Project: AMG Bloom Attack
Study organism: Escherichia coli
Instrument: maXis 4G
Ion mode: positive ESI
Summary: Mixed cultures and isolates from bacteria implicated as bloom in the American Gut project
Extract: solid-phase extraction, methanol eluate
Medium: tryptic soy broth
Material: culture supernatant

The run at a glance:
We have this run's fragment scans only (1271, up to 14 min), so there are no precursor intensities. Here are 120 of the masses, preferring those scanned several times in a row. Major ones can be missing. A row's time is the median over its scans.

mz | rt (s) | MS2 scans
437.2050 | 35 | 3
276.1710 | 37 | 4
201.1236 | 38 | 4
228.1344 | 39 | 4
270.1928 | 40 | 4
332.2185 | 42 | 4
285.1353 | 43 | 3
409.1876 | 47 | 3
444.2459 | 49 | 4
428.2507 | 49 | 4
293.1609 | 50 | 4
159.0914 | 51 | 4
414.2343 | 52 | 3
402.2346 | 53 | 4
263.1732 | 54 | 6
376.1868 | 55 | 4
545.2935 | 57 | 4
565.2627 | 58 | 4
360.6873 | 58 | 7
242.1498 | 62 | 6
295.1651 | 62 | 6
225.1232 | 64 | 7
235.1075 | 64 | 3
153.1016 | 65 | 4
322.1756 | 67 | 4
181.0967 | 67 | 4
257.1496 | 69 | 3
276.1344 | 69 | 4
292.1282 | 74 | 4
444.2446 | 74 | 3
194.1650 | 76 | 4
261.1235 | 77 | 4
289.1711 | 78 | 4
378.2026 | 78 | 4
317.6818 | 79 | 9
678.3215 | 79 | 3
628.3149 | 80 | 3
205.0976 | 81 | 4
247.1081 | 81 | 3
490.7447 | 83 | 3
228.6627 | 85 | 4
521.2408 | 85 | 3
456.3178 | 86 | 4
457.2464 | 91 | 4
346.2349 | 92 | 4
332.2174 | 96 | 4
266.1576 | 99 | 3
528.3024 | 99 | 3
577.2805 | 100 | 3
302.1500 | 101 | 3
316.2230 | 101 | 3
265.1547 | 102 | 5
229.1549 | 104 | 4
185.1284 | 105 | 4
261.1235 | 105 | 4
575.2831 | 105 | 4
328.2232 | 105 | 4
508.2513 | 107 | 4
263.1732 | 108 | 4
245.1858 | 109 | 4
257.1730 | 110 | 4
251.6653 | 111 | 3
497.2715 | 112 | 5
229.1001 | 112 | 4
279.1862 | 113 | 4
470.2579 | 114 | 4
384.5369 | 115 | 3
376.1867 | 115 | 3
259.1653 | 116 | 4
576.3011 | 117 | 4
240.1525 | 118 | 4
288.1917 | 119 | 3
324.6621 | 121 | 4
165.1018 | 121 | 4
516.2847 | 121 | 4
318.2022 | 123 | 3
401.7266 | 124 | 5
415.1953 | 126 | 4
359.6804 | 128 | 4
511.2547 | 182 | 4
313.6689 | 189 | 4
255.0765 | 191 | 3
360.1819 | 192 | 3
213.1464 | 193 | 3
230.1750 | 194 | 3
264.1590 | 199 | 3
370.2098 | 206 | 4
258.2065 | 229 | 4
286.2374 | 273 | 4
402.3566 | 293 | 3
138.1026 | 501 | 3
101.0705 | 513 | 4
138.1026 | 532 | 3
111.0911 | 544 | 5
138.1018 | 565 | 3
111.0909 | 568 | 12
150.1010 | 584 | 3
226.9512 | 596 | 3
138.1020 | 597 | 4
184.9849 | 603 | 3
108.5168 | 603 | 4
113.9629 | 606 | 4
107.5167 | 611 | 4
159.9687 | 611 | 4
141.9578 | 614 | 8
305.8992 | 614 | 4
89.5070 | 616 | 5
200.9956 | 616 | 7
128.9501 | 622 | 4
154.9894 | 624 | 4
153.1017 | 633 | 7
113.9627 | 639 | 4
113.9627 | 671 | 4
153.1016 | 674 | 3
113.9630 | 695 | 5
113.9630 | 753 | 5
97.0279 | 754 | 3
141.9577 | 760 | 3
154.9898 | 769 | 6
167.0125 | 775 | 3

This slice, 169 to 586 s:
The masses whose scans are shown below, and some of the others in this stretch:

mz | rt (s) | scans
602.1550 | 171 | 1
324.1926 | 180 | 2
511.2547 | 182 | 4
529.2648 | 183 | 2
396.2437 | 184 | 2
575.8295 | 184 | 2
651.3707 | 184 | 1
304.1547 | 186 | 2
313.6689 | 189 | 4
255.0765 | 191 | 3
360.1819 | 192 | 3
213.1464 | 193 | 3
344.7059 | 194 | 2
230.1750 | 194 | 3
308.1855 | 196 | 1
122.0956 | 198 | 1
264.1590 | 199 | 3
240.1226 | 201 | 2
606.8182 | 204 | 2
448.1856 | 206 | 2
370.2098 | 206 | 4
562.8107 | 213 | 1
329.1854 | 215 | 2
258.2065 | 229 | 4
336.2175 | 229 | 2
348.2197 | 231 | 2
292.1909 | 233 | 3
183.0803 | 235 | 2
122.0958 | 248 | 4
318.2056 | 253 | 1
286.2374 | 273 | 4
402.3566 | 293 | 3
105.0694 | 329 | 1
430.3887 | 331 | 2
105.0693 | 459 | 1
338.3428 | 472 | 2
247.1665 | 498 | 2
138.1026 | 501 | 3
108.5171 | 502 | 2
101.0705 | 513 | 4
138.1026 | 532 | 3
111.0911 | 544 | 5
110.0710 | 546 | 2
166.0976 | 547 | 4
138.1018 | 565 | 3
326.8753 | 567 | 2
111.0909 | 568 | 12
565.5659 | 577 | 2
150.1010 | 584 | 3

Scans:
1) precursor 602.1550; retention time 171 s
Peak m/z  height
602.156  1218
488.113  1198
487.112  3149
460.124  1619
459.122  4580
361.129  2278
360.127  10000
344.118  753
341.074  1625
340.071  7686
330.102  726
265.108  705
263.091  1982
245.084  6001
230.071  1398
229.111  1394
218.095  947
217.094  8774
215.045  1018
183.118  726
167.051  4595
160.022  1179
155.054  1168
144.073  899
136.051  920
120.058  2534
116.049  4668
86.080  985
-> Candidate ion formulas, none certain: C25H32NO14S+ 0.17.

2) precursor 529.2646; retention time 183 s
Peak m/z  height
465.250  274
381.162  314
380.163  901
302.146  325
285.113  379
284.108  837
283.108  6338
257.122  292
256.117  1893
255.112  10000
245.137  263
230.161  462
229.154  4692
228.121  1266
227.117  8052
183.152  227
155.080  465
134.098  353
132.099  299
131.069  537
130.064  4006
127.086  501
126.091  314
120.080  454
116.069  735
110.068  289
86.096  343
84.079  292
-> Ion formula C27H37N4O7+; adduct and structure open. Another ion of the same compound would help confirm this.
Peak assignments:
283.108 C16H15N2O3+
255.112 C15H15N2O2+
229.154 C11H21N2O3+
227.117 C14H15N2O+
155.080 C7H11N2O2+
130.064 C9H8N+
127.086 C6H11N2O+
120.080 C8H10N+

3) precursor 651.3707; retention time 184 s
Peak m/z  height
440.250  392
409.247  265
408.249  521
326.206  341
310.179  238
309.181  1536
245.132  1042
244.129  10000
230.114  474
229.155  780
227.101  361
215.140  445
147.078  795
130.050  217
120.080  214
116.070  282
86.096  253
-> Likely formula C31H50N6O9 ([M+H]+, ion C31H51N6O9+).
Peak assignments:
244.129 C10H18N3O4+
230.114 C9H16N3O4+
229.155 C11H21N2O3+
215.140 C10H19N2O3+
147.078 C5H11N2O3+

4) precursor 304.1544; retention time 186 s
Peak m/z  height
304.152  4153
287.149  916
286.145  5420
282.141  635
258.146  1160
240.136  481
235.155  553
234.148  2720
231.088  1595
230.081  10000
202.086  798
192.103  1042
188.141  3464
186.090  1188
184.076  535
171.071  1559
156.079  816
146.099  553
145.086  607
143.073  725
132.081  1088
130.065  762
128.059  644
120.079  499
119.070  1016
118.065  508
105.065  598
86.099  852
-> Likely formula C17H21NO4 ([M+H]+, ion C17H22NO4+). Class: Carboxylic acids and derivatives.
Peak assignments:
304.152 C17H22NO4+ precursor
286.145 C17H20NO3+ loss of H2O
258.146 C16H20NO2+ loss of CH2O2
240.136 C16H18NO+ loss of CH2O2 + H2O
234.148 C14H20NO2+ loss of C3H2O2
230.081 C13H12NO3+ loss of C4H10O
202.086 C12H12NO2+ loss of C5H10O2
192.103 C11H14NO2+ loss of C6H8O2
188.141 C13H18N+ loss of C4H4O4
186.090 C12H12NO+ loss of C5H10O3
184.076 C12H10NO+ loss of C5H12O3
156.079 C11H10N+ loss of C6H12O4
145.086 C7H13O3+ loss of C10H9NO
132.081 C9H10N+ loss of C8H12O4
130.065 C9H8N+ loss of C8H14O4
119.070 C5H11O3+ loss of C12H11NO
118.065 C8H8N+ loss of C9H14O4

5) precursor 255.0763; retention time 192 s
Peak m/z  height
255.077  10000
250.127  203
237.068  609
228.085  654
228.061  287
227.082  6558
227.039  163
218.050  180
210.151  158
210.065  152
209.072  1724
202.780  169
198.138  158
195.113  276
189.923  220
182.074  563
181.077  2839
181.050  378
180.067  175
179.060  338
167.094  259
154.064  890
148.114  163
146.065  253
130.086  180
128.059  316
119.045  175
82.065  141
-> Likely formula C14H10N2O3 ([M+H]+, ion C14H11N2O3+).
Candidates for C14H10N2O3 [M+H]+, with the chance of each:
9H-Pyrido(3,4-b)indole-3-carboxylic acid, 1-acetyl-, CC(=O)c1nc(C(=O)O)cc2c1[nH]c1ccccc12 (0.15)
O=C(O)c1cc2c([nH]c3ccccc32)c(C=CO)n1 (in silico) (0.10)
something else (0.75)
Peak assignments:
255.077 C14H11N2O3+ precursor
227.082 C13H11N2O2+ loss of CO
209.072 C13H9N2O+ loss of CH2O2
181.077 C12H9N2+ loss of C2H2O3
179.060 C12H7N2+ loss of C2H4O3
154.064 C11H8N+ loss of C3H3NO3

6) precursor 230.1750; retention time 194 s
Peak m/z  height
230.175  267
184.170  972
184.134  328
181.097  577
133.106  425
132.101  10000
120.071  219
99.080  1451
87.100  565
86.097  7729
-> Likely formula C12H23NO3 ([M+H]+, ion C12H24NO3+). Class: Carboxylic acids and derivatives.
Peak assignments:
230.175 C12H24NO3+ precursor
184.170 C11H22NO+ loss of CH2O2
132.101 C6H14NO2+ loss of C6H10O
99.080 C6H11O+ loss of C6H13NO2
86.097 C5H12N+ loss of C7H12O3

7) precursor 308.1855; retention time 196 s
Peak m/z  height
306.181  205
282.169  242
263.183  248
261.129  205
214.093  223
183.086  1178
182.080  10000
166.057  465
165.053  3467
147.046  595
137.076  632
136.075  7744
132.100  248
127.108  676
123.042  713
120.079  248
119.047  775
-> [M+H]+ of C17H25NO4. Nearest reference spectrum Tyr-C8:0, CCCCCCCC(=O)NC(Cc1ccc(O)cc1)C(=O)O; the fit is partial, so an isomer is as likely. Belongs to Carboxylic acids and derivatives.
Peak assignments:
182.080 C9H12NO3+ loss of C8H14O
165.053 C9H9O3+ loss of C8H17NO
136.075 C8H10NO+ loss of C9H16O3
123.042 C7H7O2+ loss of C10H19NO2
119.047 C8H7O+ loss of C9H19NO3

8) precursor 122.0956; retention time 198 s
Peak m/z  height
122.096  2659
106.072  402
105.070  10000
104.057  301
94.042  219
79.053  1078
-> Ion formula C8H12N+; adduct and structure open. Class: Benzene and substituted derivatives.
Peak assignments:
122.096 C8H12N+ precursor
105.070 C8H9+ loss of NH3
79.053 C6H7+ loss of C2H5N

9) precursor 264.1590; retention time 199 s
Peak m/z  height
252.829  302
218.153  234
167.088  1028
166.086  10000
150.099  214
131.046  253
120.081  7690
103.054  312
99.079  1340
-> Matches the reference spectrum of Phe-C6:0. Formula C15H21NO3, ion [M+H]+, structure CCCCCC(=O)NC(Cc1ccccc1)C(=O)O.
Peak assignments:
218.153 C14H20NO+ loss of CH2O2
166.086 C9H12NO2+ loss of C6H10O
120.081 C8H10N+ phenylalanine immonium
103.054 C8H7+ loss of C7H15NO3
99.079 C6H11O+ loss of C9H11NO2

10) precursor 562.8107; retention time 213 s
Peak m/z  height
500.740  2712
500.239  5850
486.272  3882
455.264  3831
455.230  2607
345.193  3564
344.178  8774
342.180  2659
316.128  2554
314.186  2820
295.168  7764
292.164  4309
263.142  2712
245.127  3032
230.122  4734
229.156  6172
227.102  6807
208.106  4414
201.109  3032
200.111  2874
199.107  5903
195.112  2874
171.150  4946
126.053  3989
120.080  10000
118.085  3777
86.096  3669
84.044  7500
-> By mass alone: 118.085 C5H12NO2+, 86.096 C5H12N+, 84.044 C4H6NO+. Possible markers: 86.096 (leucine or isoleucine immonium), 84.044 (glutamate or glutamine fragment).

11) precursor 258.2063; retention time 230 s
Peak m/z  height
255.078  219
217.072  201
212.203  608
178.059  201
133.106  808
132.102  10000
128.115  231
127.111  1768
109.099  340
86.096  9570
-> Likely formula C14H27NO3 ([M+H]+, ion C14H28NO3+). Class: Carboxylic acids and derivatives.
Candidates for C14H27NO3 [M+H]+, with the chance of each:
Leu-C8:0, CCCCCCCC(=O)NC(CC(C)C)C(=O)O (0.14)
3-methyl-2-(octanoylamino)pentanoic acid, CCCCCCCC(=O)NC(C(=O)O)C(C)CC (in silico) (0.06)
something else (0.80)
Peak assignments:
132.102 C6H14NO2+ loss of C8H14O
127.111 C8H15O+ loss of C6H13NO2
86.096 C5H12N+ loss of C9H16O3

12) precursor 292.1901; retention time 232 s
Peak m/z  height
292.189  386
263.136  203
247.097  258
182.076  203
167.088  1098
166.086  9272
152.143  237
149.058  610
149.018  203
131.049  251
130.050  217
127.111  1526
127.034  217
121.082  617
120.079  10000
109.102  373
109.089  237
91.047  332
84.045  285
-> Formula C17H25NO3, ion [M+H]+. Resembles Phe-C8:0 (CCCCCCCC(=O)NC(Cc1ccccc1)C(=O)O) but not peak for peak; possibly an isomer.
Peak assignments:
292.189 C17H26NO3+ precursor
166.086 C9H12NO2+ loss of C8H14O
149.058 C9H9O2+ loss of C8H17NO
131.049 C9H7O+ loss of C8H19NO2
127.111 C8H15O+ loss of C9H11NO2
120.079 C8H10N+ loss of C9H16O3
109.102 C8H13+ loss of C9H13NO3

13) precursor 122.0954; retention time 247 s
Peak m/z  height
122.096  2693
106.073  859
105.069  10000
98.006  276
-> Ion formula C8H12N+; adduct and structure open. Class: Benzene and substituted derivatives.
Peak assignments:
122.096 C8H12N+ precursor
105.069 C8H9+ loss of NH3

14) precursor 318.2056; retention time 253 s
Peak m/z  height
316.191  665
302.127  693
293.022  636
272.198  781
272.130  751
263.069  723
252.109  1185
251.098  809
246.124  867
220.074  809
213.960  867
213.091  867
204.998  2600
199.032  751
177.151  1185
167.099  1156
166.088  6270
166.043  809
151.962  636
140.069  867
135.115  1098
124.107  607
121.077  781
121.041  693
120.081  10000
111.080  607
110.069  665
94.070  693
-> Ion formula C19H28NO3+; adduct and structure open. Class: Carboxylic acids and derivatives.
Peak assignments:
272.198 C18H26NO+ loss of CH2O2
140.069 C7H10NO2+ loss of C12H18O
135.115 C10H15+ loss of C9H13NO3
120.081 C8H10N+ loss of C11H18O3
111.080 C7H11O+

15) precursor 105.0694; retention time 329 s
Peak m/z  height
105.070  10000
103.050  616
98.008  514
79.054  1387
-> Ion formula C8H9+; adduct and structure open.
Candidates for C8H10O [M+H-H2O]+, with the chance of each:
1-Phenylethanol, CC(O)c1ccccc1 (0.20)
3-methylbenzyl alcohol, Cc1cccc(CO)c1 (0.07)
2-Methylbenzyl alcohol, Cc1ccccc1CO (0.05)
2-Phenylethanol, OCCc1ccccc1 (0.04)
4-Methylbenzyl alcohol, Cc1ccc(CO)cc1 (0.03)
something else (0.61)
Peak assignments:
105.070 C8H9+ precursor
79.054 C6H7+ loss of C2H2

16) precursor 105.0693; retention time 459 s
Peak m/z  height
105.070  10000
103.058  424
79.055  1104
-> Ion formula C8H9+; adduct and structure open.
Candidates for C8H10O [M+H-H2O]+, with the chance of each:
1-Phenylethanol, CC(O)c1ccccc1 (0.29)
1-ethenylcyclohexa-2,4-dien-1-ol, C=CC1(O)C=CC=CC1 (0.04)
something else (0.67)
Peak assignments:
105.070 C8H9+ precursor
79.055 C6H7+ loss of C2H2

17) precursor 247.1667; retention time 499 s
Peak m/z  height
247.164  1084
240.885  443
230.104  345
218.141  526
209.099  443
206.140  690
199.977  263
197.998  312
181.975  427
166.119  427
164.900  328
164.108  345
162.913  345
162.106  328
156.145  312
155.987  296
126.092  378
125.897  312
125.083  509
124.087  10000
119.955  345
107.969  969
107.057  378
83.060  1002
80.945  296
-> Ion formula C12H19N6+; adduct and structure open.
Peak assignments:
247.164 C12H19N6+ precursor
218.141 C11H16N5+ loss of CH3N
206.140 C10H16N5+ loss of C2H3N
125.083 C5H9N4+ loss of C7H10N2
124.087 C6H10N3+ loss of C6H9N3
83.060 C4H7N2+ loss of C8H12N4

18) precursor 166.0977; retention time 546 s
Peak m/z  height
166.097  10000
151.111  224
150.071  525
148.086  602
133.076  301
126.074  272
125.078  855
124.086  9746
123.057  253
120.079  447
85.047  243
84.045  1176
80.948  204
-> Likely formula C8H11N3O ([M+H]+, ion C8H12N3O+). Class: Organonitrogen compounds.
Candidates for C8H11N3O [M+H]+, with the chance of each:
N-(4,6-dimethylpyrimidin-2-yl)acetamide, CC(=O)Nc1nc(C)cc(C)n1 (0.05)
N-(2,5-dimethylpyrimidin-4-yl)acetamide, CC(=O)Nc1nc(C)ncc1C (in silico) (0.05)
something else (0.90)
Peak assignments:
166.097 C8H12N3O+ precursor
148.086 C8H10N3+ loss of H2O
124.086 C6H10N3+ loss of C2H2O
84.045 C4H6NO+ loss of C4H6N2

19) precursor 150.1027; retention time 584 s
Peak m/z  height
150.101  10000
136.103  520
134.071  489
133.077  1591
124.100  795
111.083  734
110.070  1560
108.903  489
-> Likely formula C8H11N3 ([M+H]+, ion C8H12N3+).
Candidates for C8H11N3 [M+H]+, with the chance of each:
N-[5-methyl-2-[(Z)-prop-1-enyl]pyrazol-3-yl]methanimine, C=Nc1cc(C)nn1C=CC (0.15)
4-N-cyclopropylpyridine-3,4-diamine, Nc1cnccc1NC1CC1 (0.06)
N-[4-methyl-1-[(Z)-prop-1-enyl]imidazol-2-yl]methanimine, C=Nc1nc(C)cn1C=CC (0.06)
something else (0.73)
Peak assignments:
150.101 C8H12N3+ precursor
134.071 C7H8N3+ loss of CH4
133.077 C8H9N2+ loss of NH3
110.070 C5H8N3+ loss of C3H4

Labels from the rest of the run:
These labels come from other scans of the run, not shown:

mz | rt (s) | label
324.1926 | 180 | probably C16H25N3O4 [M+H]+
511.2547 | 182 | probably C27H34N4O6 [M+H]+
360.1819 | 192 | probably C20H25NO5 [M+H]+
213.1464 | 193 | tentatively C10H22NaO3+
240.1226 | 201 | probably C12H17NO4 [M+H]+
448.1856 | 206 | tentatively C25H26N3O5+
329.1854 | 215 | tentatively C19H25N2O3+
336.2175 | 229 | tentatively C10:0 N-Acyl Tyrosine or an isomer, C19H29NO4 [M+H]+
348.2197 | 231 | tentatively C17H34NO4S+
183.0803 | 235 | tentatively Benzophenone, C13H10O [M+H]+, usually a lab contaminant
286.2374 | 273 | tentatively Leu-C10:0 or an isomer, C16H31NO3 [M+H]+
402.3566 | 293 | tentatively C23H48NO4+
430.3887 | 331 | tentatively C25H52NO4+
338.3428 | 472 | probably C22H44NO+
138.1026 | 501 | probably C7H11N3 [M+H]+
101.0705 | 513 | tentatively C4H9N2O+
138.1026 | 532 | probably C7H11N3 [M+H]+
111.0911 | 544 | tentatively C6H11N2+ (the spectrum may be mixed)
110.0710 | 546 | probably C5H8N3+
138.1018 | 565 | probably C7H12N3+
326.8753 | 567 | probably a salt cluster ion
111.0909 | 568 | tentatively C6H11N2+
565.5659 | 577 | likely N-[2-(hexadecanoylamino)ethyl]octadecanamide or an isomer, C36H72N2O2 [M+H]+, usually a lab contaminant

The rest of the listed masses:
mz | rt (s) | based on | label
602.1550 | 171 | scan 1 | unknown
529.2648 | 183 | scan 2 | probably C27H37N4O7+
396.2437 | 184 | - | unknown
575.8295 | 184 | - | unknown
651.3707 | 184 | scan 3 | probably C31H50N6O9 [M+H]+
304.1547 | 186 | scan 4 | probably C17H21NO4 [M+H]+
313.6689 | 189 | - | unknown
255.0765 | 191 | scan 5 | probably C14H10N2O3 [M+H]+
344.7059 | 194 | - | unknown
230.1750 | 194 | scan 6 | probably C12H23NO3 [M+H]+
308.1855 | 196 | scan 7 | tentatively Tyr-C8:0 or an isomer, C17H25NO4 [M+H]+
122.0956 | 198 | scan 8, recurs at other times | C8H12N+ (perhaps background, or a peak's tail)
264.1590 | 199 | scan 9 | putatively Phe-C6:0, C15H21NO3 [M+H]+
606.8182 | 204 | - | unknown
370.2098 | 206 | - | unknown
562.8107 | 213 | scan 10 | unknown
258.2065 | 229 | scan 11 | probably C14H27NO3 [M+H]+
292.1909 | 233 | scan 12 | tentatively Phe-C8:0 or an isomer, C17H25NO3 [M+H]+
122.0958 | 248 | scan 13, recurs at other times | C8H12N+ (perhaps background, or a peak's tail)
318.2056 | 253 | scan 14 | C19H28NO3+
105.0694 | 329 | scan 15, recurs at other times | C8H9+ (perhaps background, or a peak's tail)
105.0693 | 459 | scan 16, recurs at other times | C8H9+ (perhaps background, or a peak's tail)
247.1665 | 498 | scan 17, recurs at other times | C12H19N6+ (perhaps background, or a peak's tail)
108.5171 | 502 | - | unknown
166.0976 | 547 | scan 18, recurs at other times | probably C8H11N3O [M+H]+ (perhaps background, or a peak's tail)
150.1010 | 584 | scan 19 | probably C8H11N3 [M+H]+